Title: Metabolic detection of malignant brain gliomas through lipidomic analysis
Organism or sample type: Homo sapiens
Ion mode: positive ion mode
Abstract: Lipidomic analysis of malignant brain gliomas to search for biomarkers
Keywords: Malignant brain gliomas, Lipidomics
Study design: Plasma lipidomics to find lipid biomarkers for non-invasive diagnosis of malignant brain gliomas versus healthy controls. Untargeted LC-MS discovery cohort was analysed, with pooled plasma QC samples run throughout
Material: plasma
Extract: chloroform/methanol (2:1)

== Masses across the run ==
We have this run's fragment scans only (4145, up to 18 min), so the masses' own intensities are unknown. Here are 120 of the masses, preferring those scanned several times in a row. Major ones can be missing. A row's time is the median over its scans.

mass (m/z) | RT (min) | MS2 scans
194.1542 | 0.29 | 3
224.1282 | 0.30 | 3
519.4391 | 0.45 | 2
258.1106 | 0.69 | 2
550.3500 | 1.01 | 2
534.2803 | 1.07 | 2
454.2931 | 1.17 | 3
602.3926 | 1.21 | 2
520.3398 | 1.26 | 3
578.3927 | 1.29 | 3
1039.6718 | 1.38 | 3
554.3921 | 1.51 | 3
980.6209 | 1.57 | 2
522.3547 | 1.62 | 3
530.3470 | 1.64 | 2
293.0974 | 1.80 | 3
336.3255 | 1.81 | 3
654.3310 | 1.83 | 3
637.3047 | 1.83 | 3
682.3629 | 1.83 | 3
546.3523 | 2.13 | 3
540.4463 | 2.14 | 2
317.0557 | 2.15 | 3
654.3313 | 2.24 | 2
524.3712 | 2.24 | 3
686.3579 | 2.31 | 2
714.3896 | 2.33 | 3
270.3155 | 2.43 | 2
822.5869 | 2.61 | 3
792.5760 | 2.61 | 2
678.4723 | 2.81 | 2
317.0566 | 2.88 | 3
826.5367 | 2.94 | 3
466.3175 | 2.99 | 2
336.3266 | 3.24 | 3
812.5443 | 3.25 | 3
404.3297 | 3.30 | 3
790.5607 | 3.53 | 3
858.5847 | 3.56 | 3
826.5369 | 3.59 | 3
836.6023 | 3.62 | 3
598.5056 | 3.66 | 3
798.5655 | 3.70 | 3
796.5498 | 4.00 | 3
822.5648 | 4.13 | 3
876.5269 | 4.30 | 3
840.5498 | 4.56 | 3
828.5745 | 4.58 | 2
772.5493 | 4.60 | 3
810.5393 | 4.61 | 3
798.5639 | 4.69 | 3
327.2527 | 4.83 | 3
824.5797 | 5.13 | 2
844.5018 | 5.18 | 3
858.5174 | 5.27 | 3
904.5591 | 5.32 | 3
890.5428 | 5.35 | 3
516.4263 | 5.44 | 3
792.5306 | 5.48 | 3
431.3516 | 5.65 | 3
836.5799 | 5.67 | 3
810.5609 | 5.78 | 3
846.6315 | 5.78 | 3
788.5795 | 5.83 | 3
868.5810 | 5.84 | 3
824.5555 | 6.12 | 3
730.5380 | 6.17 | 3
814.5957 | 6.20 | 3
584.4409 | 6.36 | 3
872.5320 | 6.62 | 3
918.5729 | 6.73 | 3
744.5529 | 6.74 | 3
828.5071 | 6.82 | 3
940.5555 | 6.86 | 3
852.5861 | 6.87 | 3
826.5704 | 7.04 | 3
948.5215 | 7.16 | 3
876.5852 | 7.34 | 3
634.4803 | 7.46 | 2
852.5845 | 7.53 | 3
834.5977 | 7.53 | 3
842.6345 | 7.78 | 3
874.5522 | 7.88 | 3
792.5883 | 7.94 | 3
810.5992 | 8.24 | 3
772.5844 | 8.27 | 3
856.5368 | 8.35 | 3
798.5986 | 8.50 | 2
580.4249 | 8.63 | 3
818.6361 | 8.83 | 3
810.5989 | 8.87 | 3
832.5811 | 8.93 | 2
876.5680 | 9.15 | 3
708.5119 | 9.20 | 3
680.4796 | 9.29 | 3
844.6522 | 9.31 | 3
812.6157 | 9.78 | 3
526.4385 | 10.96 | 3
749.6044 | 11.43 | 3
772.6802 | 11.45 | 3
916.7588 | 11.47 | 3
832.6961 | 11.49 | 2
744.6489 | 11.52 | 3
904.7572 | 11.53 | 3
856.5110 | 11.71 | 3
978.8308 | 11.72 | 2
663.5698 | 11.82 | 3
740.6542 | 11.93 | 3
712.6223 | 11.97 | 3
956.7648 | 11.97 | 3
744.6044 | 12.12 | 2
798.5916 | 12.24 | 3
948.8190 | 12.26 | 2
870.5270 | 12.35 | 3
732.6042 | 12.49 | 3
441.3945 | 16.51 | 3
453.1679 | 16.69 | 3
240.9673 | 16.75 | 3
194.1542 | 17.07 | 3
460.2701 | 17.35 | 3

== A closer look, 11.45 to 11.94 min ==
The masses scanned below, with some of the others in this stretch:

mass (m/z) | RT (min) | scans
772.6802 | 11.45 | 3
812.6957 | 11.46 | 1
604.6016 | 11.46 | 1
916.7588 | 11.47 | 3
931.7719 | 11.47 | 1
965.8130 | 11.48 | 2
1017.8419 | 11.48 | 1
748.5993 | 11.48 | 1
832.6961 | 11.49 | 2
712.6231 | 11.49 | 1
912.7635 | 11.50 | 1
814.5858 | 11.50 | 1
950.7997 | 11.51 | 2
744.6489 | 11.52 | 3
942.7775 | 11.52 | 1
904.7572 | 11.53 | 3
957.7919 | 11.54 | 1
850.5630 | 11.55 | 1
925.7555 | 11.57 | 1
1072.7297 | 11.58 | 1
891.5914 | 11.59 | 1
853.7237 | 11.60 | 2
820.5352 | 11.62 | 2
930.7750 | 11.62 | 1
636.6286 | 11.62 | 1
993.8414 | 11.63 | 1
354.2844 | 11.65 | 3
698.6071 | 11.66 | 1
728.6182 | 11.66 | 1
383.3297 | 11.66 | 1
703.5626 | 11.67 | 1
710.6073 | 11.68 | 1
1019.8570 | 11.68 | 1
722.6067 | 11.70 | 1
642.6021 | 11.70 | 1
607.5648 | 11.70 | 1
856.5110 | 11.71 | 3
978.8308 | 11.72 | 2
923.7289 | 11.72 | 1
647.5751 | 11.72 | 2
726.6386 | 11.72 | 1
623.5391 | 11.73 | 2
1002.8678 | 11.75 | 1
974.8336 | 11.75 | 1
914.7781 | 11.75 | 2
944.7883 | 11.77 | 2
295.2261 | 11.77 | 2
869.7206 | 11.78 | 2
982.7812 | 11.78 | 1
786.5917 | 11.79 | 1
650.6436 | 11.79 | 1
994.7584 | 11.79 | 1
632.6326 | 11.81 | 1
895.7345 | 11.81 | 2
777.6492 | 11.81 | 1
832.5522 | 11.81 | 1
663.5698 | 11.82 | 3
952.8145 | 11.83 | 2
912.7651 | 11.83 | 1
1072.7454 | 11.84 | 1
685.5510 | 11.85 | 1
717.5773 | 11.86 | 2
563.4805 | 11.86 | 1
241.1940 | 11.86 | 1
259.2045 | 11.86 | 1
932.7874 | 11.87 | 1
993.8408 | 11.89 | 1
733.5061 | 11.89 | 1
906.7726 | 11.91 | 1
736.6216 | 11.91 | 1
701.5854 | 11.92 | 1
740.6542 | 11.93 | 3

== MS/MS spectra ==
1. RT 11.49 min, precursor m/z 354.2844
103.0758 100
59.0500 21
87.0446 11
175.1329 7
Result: Peaks explained: 175.1329 C9H19O3+, 103.0758 C5H11O2+, 87.0446 C4H7O2+, 59.0500 C3H7O+. Ion C17H40NO6+, likely [M+NH4]+ of C17H36O6; structure open. Confidence 0.95. Likely class: Organooxygen compounds.
Candidates for C17H36O6 [M+NH4]+, with the chance of each:
0.42 CCCCOCCOCCOCOCCOCCOCCCC
0.58 other

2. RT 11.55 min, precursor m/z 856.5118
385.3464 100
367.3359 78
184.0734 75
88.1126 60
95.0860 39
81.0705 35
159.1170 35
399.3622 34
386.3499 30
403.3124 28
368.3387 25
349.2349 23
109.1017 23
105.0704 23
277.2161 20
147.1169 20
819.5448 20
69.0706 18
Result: Small ions: 159.1170 C12H15+, 109.1017 C8H13+, 95.0860 C7H11+, 88.1126 C5H14N+, 81.0705 C6H9+.

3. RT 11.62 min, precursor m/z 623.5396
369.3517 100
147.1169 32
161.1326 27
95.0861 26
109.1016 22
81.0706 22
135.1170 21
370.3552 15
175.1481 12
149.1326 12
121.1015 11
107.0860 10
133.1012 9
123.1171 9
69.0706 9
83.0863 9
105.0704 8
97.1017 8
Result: Fragment formulas: 369.3517 C27H45+, 161.1326 C12H17+, 147.1169 C11H15+. Tentatively the lipid CE 15:2;O (C42H70O3, [M+H]+). Confidence 0.53.

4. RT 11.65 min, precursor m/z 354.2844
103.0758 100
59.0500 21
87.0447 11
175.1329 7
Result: Fragment formulas: 175.1329 C9H19O3+, 103.0758 C5H11O2+, 87.0447 C4H7O2+, 59.0500 C3H7O+. Ion C17H40NO6+, likely [M+NH4]+ of C17H36O6; structure open. Confidence 0.95. Likely class: Organooxygen compounds.
Candidates for C17H36O6 [M+NH4]+, with the chance of each:
0.42 CCCCOCCOCCOCOCCOCCOCCCC
0.58 other

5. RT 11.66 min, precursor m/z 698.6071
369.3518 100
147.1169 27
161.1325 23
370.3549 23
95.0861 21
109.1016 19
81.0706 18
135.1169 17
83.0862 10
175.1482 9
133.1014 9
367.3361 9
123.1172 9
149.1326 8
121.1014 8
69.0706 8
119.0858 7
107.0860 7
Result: Fragments: 369.3518 C27H45+, 161.1325 C12H17+, 147.1169 C11H15+. Ion C45H80NO4+, likely [M+NH4]+ of C45H76O4; structure open. Confidence 0.80.

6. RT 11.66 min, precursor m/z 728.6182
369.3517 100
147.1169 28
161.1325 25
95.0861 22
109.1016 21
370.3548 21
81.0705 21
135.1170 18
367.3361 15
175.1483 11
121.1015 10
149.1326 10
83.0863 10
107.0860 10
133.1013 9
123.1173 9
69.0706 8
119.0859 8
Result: Assigned ions: 369.3517 C27H45+, 161.1325 C12H17+, 147.1169 C11H15+. Ion C46H82NO5+, likely [M+NH4]+ of C46H78O5; structure open. Confidence 0.77. Likely class: Steroids and steroid derivatives.

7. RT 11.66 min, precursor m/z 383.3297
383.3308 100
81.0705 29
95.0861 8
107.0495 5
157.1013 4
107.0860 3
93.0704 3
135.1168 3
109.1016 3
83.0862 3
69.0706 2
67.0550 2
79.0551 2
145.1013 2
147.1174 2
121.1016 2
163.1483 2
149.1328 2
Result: Assigned product ions: 107.0495 C7H7O+, 95.0861 C7H11+, 81.0705 C6H9+. Tentatively 3,5-cholestadien-7-one, CC(C)CCCC(C)C1CCC2C3C(=O)C=C4C=CCCC4(C)C3CCC12C or a related isomer (C27H42O, [M+H]+). Confidence 0.51. Likely class: Steroids and steroid derivatives.
Candidates for C27H42O [M+H]+, with the chance of each:
0.26 3,5-cholestadien-7-one, CC(C)CCCC(C)C1CCC2C3C(=O)C=C4C=CCCC4(C)C3CCC12C
0.20 CC(C)CCCC(C)C1CCC2C3=CC=C4CC(=O)CCC4(C)C3CCC21C
0.06 CC(C)CCCC(C)C1CCC2C3=CC(=O)C4CC=CCC4(C)C3CCC21C
0.48 other

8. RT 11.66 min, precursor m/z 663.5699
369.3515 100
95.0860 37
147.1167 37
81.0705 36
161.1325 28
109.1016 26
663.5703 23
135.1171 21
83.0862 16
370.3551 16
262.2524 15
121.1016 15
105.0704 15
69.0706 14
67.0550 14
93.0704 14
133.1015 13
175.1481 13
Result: Ion C45H75O3+, likely [M+H]+ of C45H74O3; structure open. Confidence 0.95. Likely class: Steroids and steroid derivatives.

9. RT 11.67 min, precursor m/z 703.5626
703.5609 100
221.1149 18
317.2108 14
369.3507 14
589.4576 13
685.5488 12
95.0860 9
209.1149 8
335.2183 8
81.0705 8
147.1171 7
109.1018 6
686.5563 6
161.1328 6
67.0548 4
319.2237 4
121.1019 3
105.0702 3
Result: Comes out with scan 5, and the two masses fit one molecule, C45H76O4, as [M+NH4]+ there and [M+Na]+ here. Probably CE 18:2;O2, C45H76O4, as [M+Na]+. A better scan would help confirm this. Confidence 0.73.

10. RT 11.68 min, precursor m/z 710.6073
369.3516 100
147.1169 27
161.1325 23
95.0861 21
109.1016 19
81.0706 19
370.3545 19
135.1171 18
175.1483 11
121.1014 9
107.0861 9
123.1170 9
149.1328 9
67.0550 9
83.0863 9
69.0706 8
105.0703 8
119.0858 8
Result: Assigned product ions: 369.3516 C27H45+, 147.1169 C11H15+. Ion formula probably C46H80NO4+. Confidence 0.69.

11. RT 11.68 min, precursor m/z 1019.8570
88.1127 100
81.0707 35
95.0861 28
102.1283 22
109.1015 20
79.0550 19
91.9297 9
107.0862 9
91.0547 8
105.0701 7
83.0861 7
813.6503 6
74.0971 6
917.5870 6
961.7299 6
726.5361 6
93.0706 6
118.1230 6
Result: Small ions: 109.1015 C8H13+, 102.1283 C6H16N+, 95.0861 C7H11+, 88.1127 C5H14N+, 81.0707 C6H9+.

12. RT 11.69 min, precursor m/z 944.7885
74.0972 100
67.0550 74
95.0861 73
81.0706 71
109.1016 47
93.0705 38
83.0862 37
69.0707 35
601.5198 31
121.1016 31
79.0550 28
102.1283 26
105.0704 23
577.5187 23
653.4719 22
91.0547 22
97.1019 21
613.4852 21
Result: Ion formula probably C58H106NO8+. A better scan would help confirm this. Confidence 0.72.

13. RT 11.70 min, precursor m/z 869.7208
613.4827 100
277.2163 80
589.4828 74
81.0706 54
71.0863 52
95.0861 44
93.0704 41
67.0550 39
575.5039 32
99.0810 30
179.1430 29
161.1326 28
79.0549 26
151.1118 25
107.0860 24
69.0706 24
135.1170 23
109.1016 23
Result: Ion formula probably C55H97O7+.

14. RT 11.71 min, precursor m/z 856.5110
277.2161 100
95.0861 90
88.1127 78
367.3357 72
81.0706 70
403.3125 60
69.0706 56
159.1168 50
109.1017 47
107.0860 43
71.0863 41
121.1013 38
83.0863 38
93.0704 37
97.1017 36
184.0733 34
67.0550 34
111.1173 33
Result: Small ions: 159.1168 C12H15+, 95.0861 C7H11+, 88.1127 C5H14N+, 81.0706 C6H9+, 69.0706 C5H9+.

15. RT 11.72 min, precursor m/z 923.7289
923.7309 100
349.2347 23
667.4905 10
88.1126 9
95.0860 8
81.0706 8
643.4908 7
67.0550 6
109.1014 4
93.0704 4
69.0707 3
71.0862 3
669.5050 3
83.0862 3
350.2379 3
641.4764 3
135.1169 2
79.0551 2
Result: Assigned product ions: 667.4905 C40H68NaO6+, 349.2347 C19H34NaO4+, 95.0860 C7H11+. Ion formula probably C56H100NaO8+.

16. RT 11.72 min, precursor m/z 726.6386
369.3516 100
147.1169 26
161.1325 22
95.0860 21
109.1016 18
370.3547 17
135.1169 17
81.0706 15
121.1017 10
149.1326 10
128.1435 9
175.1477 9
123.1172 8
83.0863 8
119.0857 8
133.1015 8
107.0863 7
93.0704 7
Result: Assigned ions: 369.3516 C27H45+, 147.1169 C11H15+. Ion C47H84NO4+, likely [M+NH4]+ of C47H80O4; structure open. Confidence 0.90. Likely class: Steroids and steroid derivatives.

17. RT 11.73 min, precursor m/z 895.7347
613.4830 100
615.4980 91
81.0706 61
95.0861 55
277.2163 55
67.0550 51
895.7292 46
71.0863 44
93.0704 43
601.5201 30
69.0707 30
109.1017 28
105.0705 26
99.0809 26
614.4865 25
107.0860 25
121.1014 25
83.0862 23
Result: Assigned product ions: 95.0861 C7H11+, 81.0706 C6H9+, 67.0550 C5H7+. Ion formula probably C55H100NaO7+.

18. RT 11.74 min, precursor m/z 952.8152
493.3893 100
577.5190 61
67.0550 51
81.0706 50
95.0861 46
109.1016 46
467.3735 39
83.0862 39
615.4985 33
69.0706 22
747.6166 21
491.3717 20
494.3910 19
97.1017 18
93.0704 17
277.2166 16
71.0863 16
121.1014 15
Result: Small ions: 109.1016 C8H13+, 95.0861 C7H11+, 83.0862 C6H11+, 81.0706 C6H9+, 67.0550 C5H7+.

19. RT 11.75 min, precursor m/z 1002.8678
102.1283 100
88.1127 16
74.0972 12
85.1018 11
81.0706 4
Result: Small ions: 102.1283 C6H16N+, 88.1127 C5H14N+, 85.1018 C6H13+, 74.0972 C4H12N+.

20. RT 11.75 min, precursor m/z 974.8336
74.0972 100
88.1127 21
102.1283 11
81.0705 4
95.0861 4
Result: Small ions: 102.1283 C6H16N+, 88.1127 C5H14N+, 74.0972 C4H12N+.

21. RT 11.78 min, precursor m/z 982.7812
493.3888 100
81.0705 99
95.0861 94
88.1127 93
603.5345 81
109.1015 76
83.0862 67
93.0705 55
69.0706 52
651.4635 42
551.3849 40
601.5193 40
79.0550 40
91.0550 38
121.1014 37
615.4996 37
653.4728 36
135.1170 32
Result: Small ions: 109.1015 C8H13+, 95.0861 C7H11+, 88.1127 C5H14N+, 83.0862 C6H11+, 81.0705 C6H9+.

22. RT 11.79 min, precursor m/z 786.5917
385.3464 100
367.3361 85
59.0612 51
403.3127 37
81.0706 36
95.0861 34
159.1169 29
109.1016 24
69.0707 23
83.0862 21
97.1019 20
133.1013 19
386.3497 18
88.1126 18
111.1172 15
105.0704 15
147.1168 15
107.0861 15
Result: Small ions: 159.1169 C12H15+, 109.1016 C8H13+, 95.0861 C7H11+, 81.0706 C6H9+, 59.0612 C2H7N2+.

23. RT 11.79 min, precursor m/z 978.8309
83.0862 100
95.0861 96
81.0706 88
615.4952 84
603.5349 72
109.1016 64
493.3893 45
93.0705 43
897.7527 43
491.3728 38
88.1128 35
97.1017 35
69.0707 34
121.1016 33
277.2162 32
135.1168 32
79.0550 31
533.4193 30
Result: Small ions: 109.1016 C8H13+, 95.0861 C7H11+, 93.0705 C7H9+, 83.0862 C6H11+, 81.0706 C6H9+.

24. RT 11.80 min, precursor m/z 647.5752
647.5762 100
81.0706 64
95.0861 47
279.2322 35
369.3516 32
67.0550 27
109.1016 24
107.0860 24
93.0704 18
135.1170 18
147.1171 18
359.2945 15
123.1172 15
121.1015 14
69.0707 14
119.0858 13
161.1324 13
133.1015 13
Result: Peaks explained: 369.3516 C27H45+, 279.2322 C18H31O2+, 109.1016 C8H13+, 95.0861 C7H11+, 81.0706 C6H9+, 67.0550 C5H7+. Tentatively the lipid CE 18:3 (C45H74O2, [M+H]+). Confidence 0.58.

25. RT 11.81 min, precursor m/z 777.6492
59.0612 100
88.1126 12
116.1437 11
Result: Small ions: 116.1437 C7H18N+, 88.1126 C5H14N+, 59.0612 C2H7N2+.

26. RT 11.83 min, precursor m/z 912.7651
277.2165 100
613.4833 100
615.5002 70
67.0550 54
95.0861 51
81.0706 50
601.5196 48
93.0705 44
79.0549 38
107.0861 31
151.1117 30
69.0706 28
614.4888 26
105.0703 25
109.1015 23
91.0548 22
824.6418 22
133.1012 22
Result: Assigned ions: 615.5002 C39H67O5+, 613.4833 C39H65O5+, 277.2165 C18H29O2+, 95.0861 C7H11+, 81.0706 C6H9+, 67.0550 C5H7+. Ion formula probably C57H102NO7+.

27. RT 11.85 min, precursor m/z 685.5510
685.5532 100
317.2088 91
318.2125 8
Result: Comes out with scan 8, and the two masses fit one molecule, C45H74O3, as [M+H]+ there and [M+Na]+ here. Probably CE 18:3;O, C45H74O3, as [M+Na]+. Confidence 0.79.

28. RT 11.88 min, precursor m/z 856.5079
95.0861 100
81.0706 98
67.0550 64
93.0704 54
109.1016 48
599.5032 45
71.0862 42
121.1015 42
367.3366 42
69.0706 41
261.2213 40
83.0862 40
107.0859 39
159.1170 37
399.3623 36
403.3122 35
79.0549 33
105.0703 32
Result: Small ions: 109.1016 C8H13+, 95.0861 C7H11+, 93.0704 C7H9+, 81.0706 C6H9+, 67.0550 C5H7+.

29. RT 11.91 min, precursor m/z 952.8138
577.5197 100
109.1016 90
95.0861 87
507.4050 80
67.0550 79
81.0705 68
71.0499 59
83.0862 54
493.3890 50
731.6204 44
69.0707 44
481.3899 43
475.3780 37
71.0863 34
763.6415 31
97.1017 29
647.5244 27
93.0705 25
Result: Small ions: 109.1016 C8H13+, 95.0861 C7H11+, 81.0705 C6H9+, 71.0499 C4H7O+, 67.0550 C5H7+.

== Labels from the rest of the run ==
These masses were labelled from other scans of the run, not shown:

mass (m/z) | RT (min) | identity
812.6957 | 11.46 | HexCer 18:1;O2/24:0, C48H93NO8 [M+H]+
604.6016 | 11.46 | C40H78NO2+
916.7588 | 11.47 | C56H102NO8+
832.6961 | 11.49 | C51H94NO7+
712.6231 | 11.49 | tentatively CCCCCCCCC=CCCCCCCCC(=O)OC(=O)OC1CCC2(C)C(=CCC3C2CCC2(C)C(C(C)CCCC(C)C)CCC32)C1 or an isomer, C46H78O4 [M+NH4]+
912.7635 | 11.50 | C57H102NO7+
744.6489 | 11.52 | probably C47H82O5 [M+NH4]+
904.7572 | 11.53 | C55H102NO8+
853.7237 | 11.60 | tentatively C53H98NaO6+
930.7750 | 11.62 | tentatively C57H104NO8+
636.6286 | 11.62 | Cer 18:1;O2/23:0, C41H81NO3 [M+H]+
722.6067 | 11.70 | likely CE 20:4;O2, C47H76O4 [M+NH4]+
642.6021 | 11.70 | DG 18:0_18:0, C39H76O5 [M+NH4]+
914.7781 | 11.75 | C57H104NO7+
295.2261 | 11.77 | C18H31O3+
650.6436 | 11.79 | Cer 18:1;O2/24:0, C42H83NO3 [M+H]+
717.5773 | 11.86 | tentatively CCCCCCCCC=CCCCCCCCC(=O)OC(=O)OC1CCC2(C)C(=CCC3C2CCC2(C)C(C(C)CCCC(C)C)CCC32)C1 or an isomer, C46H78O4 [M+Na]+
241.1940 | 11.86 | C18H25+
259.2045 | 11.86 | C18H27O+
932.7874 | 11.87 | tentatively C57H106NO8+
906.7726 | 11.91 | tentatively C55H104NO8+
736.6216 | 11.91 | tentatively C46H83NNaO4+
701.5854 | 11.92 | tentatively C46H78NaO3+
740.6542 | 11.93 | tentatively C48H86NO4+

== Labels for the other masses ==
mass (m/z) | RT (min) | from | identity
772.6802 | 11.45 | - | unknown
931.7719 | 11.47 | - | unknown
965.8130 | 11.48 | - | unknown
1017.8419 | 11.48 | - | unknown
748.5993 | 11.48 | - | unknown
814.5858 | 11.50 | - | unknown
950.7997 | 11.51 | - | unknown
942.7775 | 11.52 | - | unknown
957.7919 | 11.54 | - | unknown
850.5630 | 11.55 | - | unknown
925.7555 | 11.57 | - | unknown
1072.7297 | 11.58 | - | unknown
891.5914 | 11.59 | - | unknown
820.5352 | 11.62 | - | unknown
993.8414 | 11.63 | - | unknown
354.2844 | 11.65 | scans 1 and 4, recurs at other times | probably C17H36O6 [M+NH4]+ (perhaps background, or a peak's tail)
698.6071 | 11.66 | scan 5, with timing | probably [M+NH4]+ of the molecule that gives 703.5626 (likely CE 18:2;O2)
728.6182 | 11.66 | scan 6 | probably C46H78O5 [M+NH4]+
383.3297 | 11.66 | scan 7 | tentatively 3,5-cholestadien-7-one or an isomer, C27H42O [M+H]+
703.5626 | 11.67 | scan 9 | likely CE 18:2;O2, C45H76O4 [M+Na]+
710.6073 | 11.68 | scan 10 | tentatively C46H80NO4+
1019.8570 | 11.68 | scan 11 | unknown
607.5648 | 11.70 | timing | probably [M+H-H2O]+ of the molecule that gives 642.6021 (DG 18:0_18:0)
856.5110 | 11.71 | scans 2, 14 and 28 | unknown
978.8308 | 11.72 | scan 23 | unknown
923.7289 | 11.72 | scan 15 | tentatively C56H100NaO8+
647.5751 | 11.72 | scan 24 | tentatively CE 18:3, C45H74O2 [M+H]+
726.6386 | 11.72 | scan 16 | probably C47H80O4 [M+NH4]+
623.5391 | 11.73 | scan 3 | tentatively CE 15:2;O, C42H70O3 [M+H]+
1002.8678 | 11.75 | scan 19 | unknown
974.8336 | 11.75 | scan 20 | unknown
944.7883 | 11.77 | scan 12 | tentatively C58H106NO8+
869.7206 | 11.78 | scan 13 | tentatively C55H97O7+
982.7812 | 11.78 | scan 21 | unknown
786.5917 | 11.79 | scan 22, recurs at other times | unknown (perhaps background, or a peak's tail)
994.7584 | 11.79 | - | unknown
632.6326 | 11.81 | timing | probably [M+H-H2O]+ of the molecule that gives 650.6436 (Cer 18:1;O2/24:0)
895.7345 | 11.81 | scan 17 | tentatively C55H100NaO7+
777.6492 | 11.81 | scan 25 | unknown
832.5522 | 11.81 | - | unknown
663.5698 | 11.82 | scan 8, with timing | probably [M+H]+ of the molecule that gives 685.5510 (likely CE 18:3;O)
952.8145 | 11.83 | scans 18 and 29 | unknown
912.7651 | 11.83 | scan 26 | tentatively C57H102NO7+
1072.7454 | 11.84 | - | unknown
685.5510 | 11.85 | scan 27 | likely CE 18:3;O, C45H74O3 [M+Na]+
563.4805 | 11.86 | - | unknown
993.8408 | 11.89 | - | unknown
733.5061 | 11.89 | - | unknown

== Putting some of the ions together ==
- At 11.67 min, 2 masses probably come from one molecule, likely CE 18:2;O2 (C45H76O4): 703.5626 [M+Na]+ and 698.6071 [M+NH4]+.
- At 11.70 min, 2 masses probably come from one molecule, DG 18:0_18:0 (C39H76O5): 642.6021 [M+NH4]+ and 607.5648 [M+H-H2O]+.
- At 11.79 min, 2 masses probably come from one molecule, Cer 18:1;O2/24:0 (C42H83NO3): 650.6436 [M+H]+ and 632.6326 [M+H-H2O]+.
- At 11.85 min, 2 masses probably come from one molecule, likely CE 18:3;O (C45H74O3): 685.5510 [M+Na]+ and 663.5698 [M+H]+.